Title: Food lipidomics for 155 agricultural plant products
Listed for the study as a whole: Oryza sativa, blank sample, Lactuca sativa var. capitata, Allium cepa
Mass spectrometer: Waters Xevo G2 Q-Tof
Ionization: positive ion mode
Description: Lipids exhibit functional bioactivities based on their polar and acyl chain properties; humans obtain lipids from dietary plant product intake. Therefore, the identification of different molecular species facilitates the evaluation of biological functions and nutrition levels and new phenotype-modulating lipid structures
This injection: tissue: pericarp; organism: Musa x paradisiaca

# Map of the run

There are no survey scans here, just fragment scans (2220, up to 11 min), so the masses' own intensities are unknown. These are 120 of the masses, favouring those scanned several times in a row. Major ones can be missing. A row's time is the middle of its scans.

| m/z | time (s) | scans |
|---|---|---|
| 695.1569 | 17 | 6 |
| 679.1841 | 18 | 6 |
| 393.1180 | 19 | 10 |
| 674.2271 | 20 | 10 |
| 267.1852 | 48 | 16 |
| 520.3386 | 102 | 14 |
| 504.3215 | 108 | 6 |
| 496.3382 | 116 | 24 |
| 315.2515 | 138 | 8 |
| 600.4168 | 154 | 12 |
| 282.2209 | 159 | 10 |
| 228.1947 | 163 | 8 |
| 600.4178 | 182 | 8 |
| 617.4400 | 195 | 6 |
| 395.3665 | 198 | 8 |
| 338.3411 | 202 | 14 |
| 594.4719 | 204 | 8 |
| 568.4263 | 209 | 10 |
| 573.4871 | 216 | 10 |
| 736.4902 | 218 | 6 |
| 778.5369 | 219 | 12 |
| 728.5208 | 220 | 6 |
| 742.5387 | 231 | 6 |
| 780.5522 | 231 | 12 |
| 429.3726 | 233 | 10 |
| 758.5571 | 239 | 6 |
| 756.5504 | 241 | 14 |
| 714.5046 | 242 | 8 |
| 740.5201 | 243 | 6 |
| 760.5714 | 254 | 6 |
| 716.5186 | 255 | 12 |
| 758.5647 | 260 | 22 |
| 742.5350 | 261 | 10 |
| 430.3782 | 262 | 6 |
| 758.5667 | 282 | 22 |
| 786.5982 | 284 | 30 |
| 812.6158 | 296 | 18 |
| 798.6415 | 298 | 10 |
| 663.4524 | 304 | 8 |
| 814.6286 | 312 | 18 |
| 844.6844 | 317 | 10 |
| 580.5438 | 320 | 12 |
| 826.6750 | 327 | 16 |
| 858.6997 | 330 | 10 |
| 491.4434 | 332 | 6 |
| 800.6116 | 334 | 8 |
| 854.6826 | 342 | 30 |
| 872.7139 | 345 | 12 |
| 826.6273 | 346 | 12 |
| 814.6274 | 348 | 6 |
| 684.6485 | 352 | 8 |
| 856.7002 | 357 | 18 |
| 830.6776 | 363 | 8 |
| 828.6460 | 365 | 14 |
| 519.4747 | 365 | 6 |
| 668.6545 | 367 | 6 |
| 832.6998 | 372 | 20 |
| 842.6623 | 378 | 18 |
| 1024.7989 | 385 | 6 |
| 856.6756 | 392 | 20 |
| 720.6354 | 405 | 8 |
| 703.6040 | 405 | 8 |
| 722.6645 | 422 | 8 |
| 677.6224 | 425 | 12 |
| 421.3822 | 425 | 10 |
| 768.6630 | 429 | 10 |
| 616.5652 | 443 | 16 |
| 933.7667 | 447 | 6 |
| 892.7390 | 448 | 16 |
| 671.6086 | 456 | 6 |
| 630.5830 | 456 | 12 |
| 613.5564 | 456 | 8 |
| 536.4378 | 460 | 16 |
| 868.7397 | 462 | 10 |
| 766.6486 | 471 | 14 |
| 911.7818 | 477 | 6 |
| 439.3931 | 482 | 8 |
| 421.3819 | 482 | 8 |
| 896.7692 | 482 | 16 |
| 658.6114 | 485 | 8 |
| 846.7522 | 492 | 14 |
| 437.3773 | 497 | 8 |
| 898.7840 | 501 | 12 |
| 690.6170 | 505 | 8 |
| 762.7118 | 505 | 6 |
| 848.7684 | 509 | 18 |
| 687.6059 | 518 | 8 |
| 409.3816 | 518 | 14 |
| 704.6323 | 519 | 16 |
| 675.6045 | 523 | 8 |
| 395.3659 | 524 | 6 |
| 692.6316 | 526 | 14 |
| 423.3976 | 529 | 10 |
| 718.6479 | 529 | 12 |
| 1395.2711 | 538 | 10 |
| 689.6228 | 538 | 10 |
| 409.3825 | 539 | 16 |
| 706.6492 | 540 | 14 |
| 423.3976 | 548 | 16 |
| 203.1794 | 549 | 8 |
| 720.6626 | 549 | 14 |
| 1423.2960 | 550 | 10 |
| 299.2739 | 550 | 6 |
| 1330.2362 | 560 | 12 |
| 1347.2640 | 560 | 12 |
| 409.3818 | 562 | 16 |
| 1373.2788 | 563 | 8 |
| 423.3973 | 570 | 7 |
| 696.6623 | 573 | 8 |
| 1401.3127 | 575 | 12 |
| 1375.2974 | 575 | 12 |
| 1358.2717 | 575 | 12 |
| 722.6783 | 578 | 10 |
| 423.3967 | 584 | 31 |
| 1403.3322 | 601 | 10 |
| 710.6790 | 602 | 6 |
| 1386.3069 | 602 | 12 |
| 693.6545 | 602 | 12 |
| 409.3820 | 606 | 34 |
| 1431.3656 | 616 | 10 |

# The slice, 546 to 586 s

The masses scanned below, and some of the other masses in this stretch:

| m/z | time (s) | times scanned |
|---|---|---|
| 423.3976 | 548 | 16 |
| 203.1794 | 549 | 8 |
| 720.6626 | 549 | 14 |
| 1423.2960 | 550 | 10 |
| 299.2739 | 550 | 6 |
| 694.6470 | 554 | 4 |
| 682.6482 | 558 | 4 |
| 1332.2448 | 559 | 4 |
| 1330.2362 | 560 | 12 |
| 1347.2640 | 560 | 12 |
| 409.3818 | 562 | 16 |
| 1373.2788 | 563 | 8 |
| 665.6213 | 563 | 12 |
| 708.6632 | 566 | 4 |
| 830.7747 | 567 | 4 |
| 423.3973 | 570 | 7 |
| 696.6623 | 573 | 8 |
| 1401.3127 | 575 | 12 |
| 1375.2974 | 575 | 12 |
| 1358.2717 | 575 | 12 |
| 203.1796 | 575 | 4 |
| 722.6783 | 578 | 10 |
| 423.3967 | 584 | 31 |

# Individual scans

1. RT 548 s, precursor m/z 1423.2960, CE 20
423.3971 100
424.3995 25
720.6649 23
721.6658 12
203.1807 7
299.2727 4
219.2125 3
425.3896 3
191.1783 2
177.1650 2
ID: Ion C98H168NO4+, likely [2M+NH4]+ of C49H82O2; structure open. Another ion of the same compound would help confirm this. Confidence 0.91.
Annotated peaks: 203.1807 = C15H23+; 423.3971 = C31H51+

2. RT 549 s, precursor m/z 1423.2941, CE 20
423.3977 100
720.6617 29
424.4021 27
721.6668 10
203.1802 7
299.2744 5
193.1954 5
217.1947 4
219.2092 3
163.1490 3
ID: Ion C98H168NO4+, likely [2M+NH4]+ of C49H82O2; structure open. Another ion of the same compound would help confirm this. Confidence 0.91.
Annotated peaks: 193.1954 = C14H25+; 203.1802 = C15H23+; 299.2744 = C22H35+; 423.3977 = C31H51+

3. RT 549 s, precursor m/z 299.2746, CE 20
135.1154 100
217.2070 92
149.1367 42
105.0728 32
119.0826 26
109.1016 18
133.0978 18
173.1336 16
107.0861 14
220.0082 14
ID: The ion is C22H35+. Possibly formed in the source. Much of the strong signal is not assigned to this ion.

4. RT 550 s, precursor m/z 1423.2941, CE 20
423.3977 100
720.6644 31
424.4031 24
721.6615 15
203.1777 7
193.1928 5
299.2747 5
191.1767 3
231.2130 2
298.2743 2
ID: Ion C98H168NO4+, likely [2M+NH4]+ of C49H82O2; structure open. Another ion of the same compound would help confirm this. Confidence 0.91.
Annotated peaks: 299.2747 = C22H35+; 423.3977 = C31H51+

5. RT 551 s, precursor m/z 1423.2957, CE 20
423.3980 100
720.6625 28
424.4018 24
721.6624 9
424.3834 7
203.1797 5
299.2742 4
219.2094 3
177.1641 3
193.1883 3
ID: Ion C98H168NO4+, likely [2M+NH4]+ of C49H82O2; structure open. Another ion of the same compound would help confirm this. Confidence 0.91.
Annotated peaks: 203.1797 = C15H23+; 299.2742 = C22H35+; 423.3980 = C31H51+

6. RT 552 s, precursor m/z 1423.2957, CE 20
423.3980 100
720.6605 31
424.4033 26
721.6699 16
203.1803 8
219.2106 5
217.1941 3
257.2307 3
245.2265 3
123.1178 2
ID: Ion C98H168NO4+, likely [2M+NH4]+ of C49H82O2; structure open. Another ion of the same compound would help confirm this. Confidence 0.91.
Annotated peaks: 203.1803 = C15H23+; 219.2106 = C16H27+; 423.3980 = C31H51+

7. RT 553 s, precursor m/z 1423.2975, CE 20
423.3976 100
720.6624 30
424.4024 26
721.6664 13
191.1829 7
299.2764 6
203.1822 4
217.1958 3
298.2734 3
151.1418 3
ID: Ion C98H168NO4+, likely [2M+NH4]+ of C49H82O2; structure open. Another ion of the same compound would help confirm this. Confidence 0.91.
Annotated peaks: 423.3976 = C31H51+

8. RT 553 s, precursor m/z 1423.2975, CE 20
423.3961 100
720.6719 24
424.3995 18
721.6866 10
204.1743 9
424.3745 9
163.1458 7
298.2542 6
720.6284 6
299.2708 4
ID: Ion C98H168NO4+, likely [2M+NH4]+ of C49H82O2; structure open. Another ion of the same compound would help confirm this. Confidence 0.91.
Annotated peaks: 204.1743 = C14H22N+; 298.2542 = C21H32N+; 423.3961 = C31H51+

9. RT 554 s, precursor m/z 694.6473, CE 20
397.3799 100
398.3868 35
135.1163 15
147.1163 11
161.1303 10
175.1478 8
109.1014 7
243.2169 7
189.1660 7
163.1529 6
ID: The ion is C47H84NO2+. This scan alone may not settle the call.

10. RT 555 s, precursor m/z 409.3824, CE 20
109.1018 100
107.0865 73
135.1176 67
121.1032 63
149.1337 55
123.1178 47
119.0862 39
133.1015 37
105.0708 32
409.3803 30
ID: The ion is C30H49+. Confidence 0.97.
Annotated peaks: 105.0708 = C8H9+; 107.0865 = C8H11+; 109.1018 = C8H13+; 119.0862 = C9H11+; 123.1178 = C9H15+; 133.1015 = C10H13+; 135.1176 = C10H15+; 409.3803 = precursor

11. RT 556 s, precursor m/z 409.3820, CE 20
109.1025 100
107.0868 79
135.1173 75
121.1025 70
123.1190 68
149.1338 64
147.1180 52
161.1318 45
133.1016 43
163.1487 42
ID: The ion is C30H49+.

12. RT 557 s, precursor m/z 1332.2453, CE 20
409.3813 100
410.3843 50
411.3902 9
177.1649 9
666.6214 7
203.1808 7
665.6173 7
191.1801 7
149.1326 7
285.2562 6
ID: By mass alone: 149.1326 C11H17+. No formula scored well. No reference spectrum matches.

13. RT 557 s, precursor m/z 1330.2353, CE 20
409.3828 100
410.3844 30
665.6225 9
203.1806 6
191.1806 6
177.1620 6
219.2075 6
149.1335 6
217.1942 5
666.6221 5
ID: Tentative composition C92H161O4+. Confidence 0.51.
Annotated peaks: 149.1335 = C11H17+; 191.1806 = C14H23+; 203.1806 = C15H23+; 217.1942 = C16H25+; 409.3828 = C30H49+

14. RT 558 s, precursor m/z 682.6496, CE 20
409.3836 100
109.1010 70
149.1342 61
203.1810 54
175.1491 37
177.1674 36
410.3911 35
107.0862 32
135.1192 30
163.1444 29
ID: Tentative composition C46H84NO2+. This scan alone may not settle the call.

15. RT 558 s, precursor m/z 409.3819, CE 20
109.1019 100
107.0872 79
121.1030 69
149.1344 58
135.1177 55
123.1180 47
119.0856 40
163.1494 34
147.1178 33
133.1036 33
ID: The ion is C30H49+. Confidence 1.00.
Annotated peaks: 109.1019 = C8H13+; 119.0856 = C9H11+; 123.1180 = C9H15+; 135.1177 = C10H15+; 147.1178 = C11H15+

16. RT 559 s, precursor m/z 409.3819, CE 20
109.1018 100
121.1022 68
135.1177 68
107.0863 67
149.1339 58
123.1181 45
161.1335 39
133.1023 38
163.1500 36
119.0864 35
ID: The ion is C30H49+. Confidence 1.00.
Annotated peaks: 107.0863 = C8H11+; 109.1018 = C8H13+; 119.0864 = C9H11+; 133.1023 = C10H13+; 135.1177 = C10H15+; 161.1335 = C12H17+

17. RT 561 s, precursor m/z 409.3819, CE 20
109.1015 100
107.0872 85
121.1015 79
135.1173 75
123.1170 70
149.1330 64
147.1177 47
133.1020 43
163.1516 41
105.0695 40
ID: The ion is C30H49+. Confidence 1.00.
Annotated peaks: 105.0695 = C8H9+; 109.1015 = C8H13+; 123.1170 = C9H15+; 133.1020 = C10H13+; 135.1173 = C10H15+; 147.1177 = C11H15+; 149.1330 = C11H17+

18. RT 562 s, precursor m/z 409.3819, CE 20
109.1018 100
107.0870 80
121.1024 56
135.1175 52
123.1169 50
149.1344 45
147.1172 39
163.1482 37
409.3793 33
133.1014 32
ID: The ion is C30H49+. Possibly formed in the source. Confidence 0.97.
Annotated peaks: 109.1018 = C8H13+; 123.1169 = C9H15+; 133.1014 = C10H13+; 135.1175 = C10H15+; 147.1172 = C11H15+; 163.1482 = C12H19+; 409.3793 = precursor

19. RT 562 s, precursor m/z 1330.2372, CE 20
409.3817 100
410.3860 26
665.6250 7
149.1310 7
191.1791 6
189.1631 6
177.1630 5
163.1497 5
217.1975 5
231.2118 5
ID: Tentative composition C92H161O4+. Another ion of the same compound would help confirm this. Confidence 0.78.
Annotated peaks: 177.1630 = C13H21+; 189.1631 = C14H21+; 191.1791 = C14H23+; 231.2118 = C17H27+; 409.3817 = C30H49+

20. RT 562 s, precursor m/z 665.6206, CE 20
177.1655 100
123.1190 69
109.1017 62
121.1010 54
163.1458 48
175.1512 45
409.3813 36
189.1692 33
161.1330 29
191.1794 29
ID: Tentative composition C46H81O2+.

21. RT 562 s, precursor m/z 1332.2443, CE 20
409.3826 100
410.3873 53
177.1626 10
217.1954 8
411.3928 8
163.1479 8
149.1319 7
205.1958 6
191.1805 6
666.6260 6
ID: By mass alone: 163.1479 C12H19+, 149.1319 C11H17+. No formula scored well. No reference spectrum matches.

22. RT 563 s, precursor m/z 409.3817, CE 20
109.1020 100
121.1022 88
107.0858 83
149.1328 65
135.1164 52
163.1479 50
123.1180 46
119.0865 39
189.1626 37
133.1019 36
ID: The ion is C30H49+. Possibly formed in the source. Confidence 1.00.
Annotated peaks: 107.0858 = C8H11+; 109.1020 = C8H13+; 119.0865 = C9H11+; 123.1180 = C9H15+; 133.1019 = C10H13+; 135.1164 = C10H15+; 149.1328 = C11H17+; 163.1479 = C12H19+; 189.1626 = C14H21+

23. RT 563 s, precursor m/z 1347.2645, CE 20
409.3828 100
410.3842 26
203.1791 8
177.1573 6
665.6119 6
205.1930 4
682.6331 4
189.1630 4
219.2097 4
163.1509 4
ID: Tentative composition C92H164NO4+. Another ion of the same compound would help confirm this. Confidence 0.81.
Annotated peaks: 189.1630 = C14H21+; 203.1791 = C15H23+; 219.2097 = C16H27+; 409.3828 = C30H49+

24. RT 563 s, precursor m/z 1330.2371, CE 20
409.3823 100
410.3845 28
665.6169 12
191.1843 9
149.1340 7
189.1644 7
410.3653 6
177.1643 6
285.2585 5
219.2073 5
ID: Tentative composition C92H161O4+. Another ion of the same compound would help confirm this. Confidence 0.75.
Annotated peaks: 177.1643 = C13H21+; 189.1644 = C14H21+; 285.2585 = C21H33+; 409.3823 = C30H49+

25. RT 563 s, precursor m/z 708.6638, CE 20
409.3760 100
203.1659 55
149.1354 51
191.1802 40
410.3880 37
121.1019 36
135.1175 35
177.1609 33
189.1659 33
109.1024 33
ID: Tentative composition C48H86NO2+.

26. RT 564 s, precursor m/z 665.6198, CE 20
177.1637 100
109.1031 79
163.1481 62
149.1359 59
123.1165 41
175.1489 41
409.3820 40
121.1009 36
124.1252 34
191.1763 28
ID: Tentative composition C46H81O2+. This scan alone may not settle the call.

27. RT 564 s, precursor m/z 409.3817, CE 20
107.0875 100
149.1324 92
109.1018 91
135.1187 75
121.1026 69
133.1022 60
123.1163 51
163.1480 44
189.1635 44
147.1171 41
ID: The ion is C30H49+. Possibly formed in the source. Confidence 1.00.
Annotated peaks: 109.1018 = C8H13+; 123.1163 = C9H15+; 133.1022 = C10H13+; 147.1171 = C11H15+; 149.1324 = C11H17+; 163.1480 = C12H19+; 189.1635 = C14H21+

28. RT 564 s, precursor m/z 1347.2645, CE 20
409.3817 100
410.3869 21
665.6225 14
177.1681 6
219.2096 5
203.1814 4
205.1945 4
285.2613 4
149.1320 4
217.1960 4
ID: Tentative composition C92H164NO4+. Another ion of the same compound would help confirm this. Confidence 0.81.
Annotated peaks: 205.1945 = C15H25+; 219.2096 = C16H27+; 409.3817 = C30H49+

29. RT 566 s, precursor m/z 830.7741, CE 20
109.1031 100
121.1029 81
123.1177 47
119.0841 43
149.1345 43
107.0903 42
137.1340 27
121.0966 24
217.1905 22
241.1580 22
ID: Tentative composition C57H100NO2+. This scan alone may not settle the call. Much of the strong signal is not assigned to this ion.

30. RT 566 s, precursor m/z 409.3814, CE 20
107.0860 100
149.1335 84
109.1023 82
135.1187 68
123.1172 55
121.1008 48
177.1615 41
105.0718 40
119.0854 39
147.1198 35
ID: The ion is C30H49+. Possibly formed in the source. Confidence 1.00.
Annotated peaks: 107.0860 = C8H11+; 109.1023 = C8H13+; 119.0854 = C9H11+; 123.1172 = C9H15+; 149.1335 = C11H17+

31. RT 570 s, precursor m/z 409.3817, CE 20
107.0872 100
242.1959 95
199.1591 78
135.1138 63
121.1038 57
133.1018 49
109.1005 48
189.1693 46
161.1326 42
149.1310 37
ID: Tentative composition C30H49+. Possibly formed in the source. Much of the strong signal is not assigned to this ion.

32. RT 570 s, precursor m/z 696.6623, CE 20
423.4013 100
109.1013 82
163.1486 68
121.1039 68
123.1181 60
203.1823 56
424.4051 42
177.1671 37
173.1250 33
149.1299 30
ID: The ion is C47H86NO2+. This scan alone may not settle the call.

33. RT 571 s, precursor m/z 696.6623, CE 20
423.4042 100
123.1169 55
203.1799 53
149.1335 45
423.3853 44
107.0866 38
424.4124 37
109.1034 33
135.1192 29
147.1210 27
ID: The ion is C47H86NO2+. Confidence 0.96.
Annotated peaks: 107.0866 = C8H11+; 123.1169 = C9H15+; 149.1335 = C11H17+; 203.1799 = C15H23+; 423.3853 = C30H49N+•; 424.4124 = C27H54NO2+

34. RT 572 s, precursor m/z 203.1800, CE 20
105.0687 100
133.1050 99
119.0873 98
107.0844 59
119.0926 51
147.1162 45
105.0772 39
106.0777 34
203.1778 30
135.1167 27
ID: Tentative composition C15H23+. This scan alone may not settle the call. Much of the strong signal is not assigned to this ion.

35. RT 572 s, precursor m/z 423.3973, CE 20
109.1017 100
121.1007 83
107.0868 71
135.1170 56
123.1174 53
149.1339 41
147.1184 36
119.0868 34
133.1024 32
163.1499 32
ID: Tentative composition C31H51+. Confidence 0.72.
Annotated peaks: 109.1017 = C8H13+; 123.1174 = C9H15+; 135.1170 = C10H15+

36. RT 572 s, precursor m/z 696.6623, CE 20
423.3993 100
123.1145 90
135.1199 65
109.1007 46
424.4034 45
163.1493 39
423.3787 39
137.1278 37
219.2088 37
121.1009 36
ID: The ion is C47H86NO2+. This scan alone may not settle the call. Much of the strong signal is not assigned to this ion.

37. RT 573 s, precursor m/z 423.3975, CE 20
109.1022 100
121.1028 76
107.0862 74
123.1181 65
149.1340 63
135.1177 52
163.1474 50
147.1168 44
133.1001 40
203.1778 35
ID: Tentative composition C31H51+. Confidence 0.53.
Annotated peaks: 107.0862 = C8H11+; 109.1022 = C8H13+; 133.1001 = C10H13+; 135.1177 = C10H15+; 147.1168 = C11H15+; 163.1474 = C12H19+

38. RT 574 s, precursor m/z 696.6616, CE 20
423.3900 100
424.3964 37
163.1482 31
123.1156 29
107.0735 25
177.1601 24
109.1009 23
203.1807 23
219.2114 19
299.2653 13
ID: The ion is C47H86NO2+. This scan alone may not settle the call.

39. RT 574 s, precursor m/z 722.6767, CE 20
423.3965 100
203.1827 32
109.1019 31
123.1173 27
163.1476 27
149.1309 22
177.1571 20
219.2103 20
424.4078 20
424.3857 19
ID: Ion C49H88NO2+, likely [M+NH4]+ of C49H84O2; structure open. This scan alone may not settle the call. Confidence 0.86.
Annotated peaks: 109.1019 = C8H13+; 123.1173 = C9H15+; 163.1476 = C12H19+; 219.2103 = C16H27+; 423.3965 = C31H51+; 424.4078 = C31H52+•
Candidates for C49H84O2 [M+NH4]+, with the chance of each: CCCCCCCCCCCC=CCCCCCCCC(=O)OC1CCC2(C)C(=CCC3C2CCC2(C)C(C(C)C=CC(C)C(C)C)CCC32)C1 0.16; CCCCCCCCCC=CC=CCCCCCCCC(=O)OC1CCC2(C)C(=CCC3C2CCC2(C)C(C(C)CCC(C)C(C)C)CCC32)C1 0.08; CCCCCC=CCC=CCCCCCCCCCC(=O)OC1CCC2(C)C(=CCC3C2CCC2(C)C(C(C)CCC(CC)C(C)C)CCC32)C1 0.03; none of these 0.73

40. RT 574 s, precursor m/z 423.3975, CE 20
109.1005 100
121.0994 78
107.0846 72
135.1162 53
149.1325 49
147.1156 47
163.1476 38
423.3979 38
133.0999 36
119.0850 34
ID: Tentative composition C31H51+. Confidence 0.72.
Annotated peaks: 107.0846 = C8H11+; 109.1005 = C8H13+; 119.0850 = C9H11+; 135.1162 = C10H15+; 149.1325 = C11H17+; 163.1476 = C12H19+; 423.3979 = precursor

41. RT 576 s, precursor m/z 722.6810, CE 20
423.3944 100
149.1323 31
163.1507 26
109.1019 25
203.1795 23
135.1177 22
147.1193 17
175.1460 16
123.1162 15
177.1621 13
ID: The ion is C49H88NO2+. This scan alone may not settle the call.

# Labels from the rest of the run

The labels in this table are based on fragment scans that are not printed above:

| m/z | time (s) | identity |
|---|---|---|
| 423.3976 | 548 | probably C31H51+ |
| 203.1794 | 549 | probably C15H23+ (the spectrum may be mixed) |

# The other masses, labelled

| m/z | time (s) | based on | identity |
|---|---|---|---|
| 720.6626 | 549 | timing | probably [M+NH4]+ of the molecule that gives 1423.2960 (C49H82O2) |
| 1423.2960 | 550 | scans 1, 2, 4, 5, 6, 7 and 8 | probably C49H82O2 [2M+NH4]+ |
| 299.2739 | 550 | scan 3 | probably C22H35+ (the spectrum may be mixed) |
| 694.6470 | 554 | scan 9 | probably C47H84NO2+ |
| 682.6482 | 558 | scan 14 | tentatively C46H84NO2+ |
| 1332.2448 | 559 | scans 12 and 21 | no label |
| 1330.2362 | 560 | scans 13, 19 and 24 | tentatively C92H161O4+ |
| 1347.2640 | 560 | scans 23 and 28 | tentatively C92H164NO4+ |
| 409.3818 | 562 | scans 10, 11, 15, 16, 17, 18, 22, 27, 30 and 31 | C30H49+ |
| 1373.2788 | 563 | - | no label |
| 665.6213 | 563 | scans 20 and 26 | tentatively C46H81O2+ |
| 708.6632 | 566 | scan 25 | tentatively C48H86NO2+ |
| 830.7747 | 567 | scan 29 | tentatively C57H100NO2+ (the spectrum may be mixed) |
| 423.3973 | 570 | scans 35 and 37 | tentatively C31H51+ |
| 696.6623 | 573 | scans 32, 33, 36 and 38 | probably C47H86NO2+ |
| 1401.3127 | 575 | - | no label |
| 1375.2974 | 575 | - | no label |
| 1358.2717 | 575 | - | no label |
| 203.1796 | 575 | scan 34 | tentatively C15H23+ (the spectrum may be mixed) |
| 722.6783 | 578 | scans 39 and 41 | probably C49H84O2 [M+NH4]+ |
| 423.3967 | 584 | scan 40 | tentatively C31H51+ |

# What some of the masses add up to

- At 550 s, 2 masses probably come from one molecule, C49H82O2: 1423.2960 [2M+NH4]+ and 720.6626 [M+NH4]+.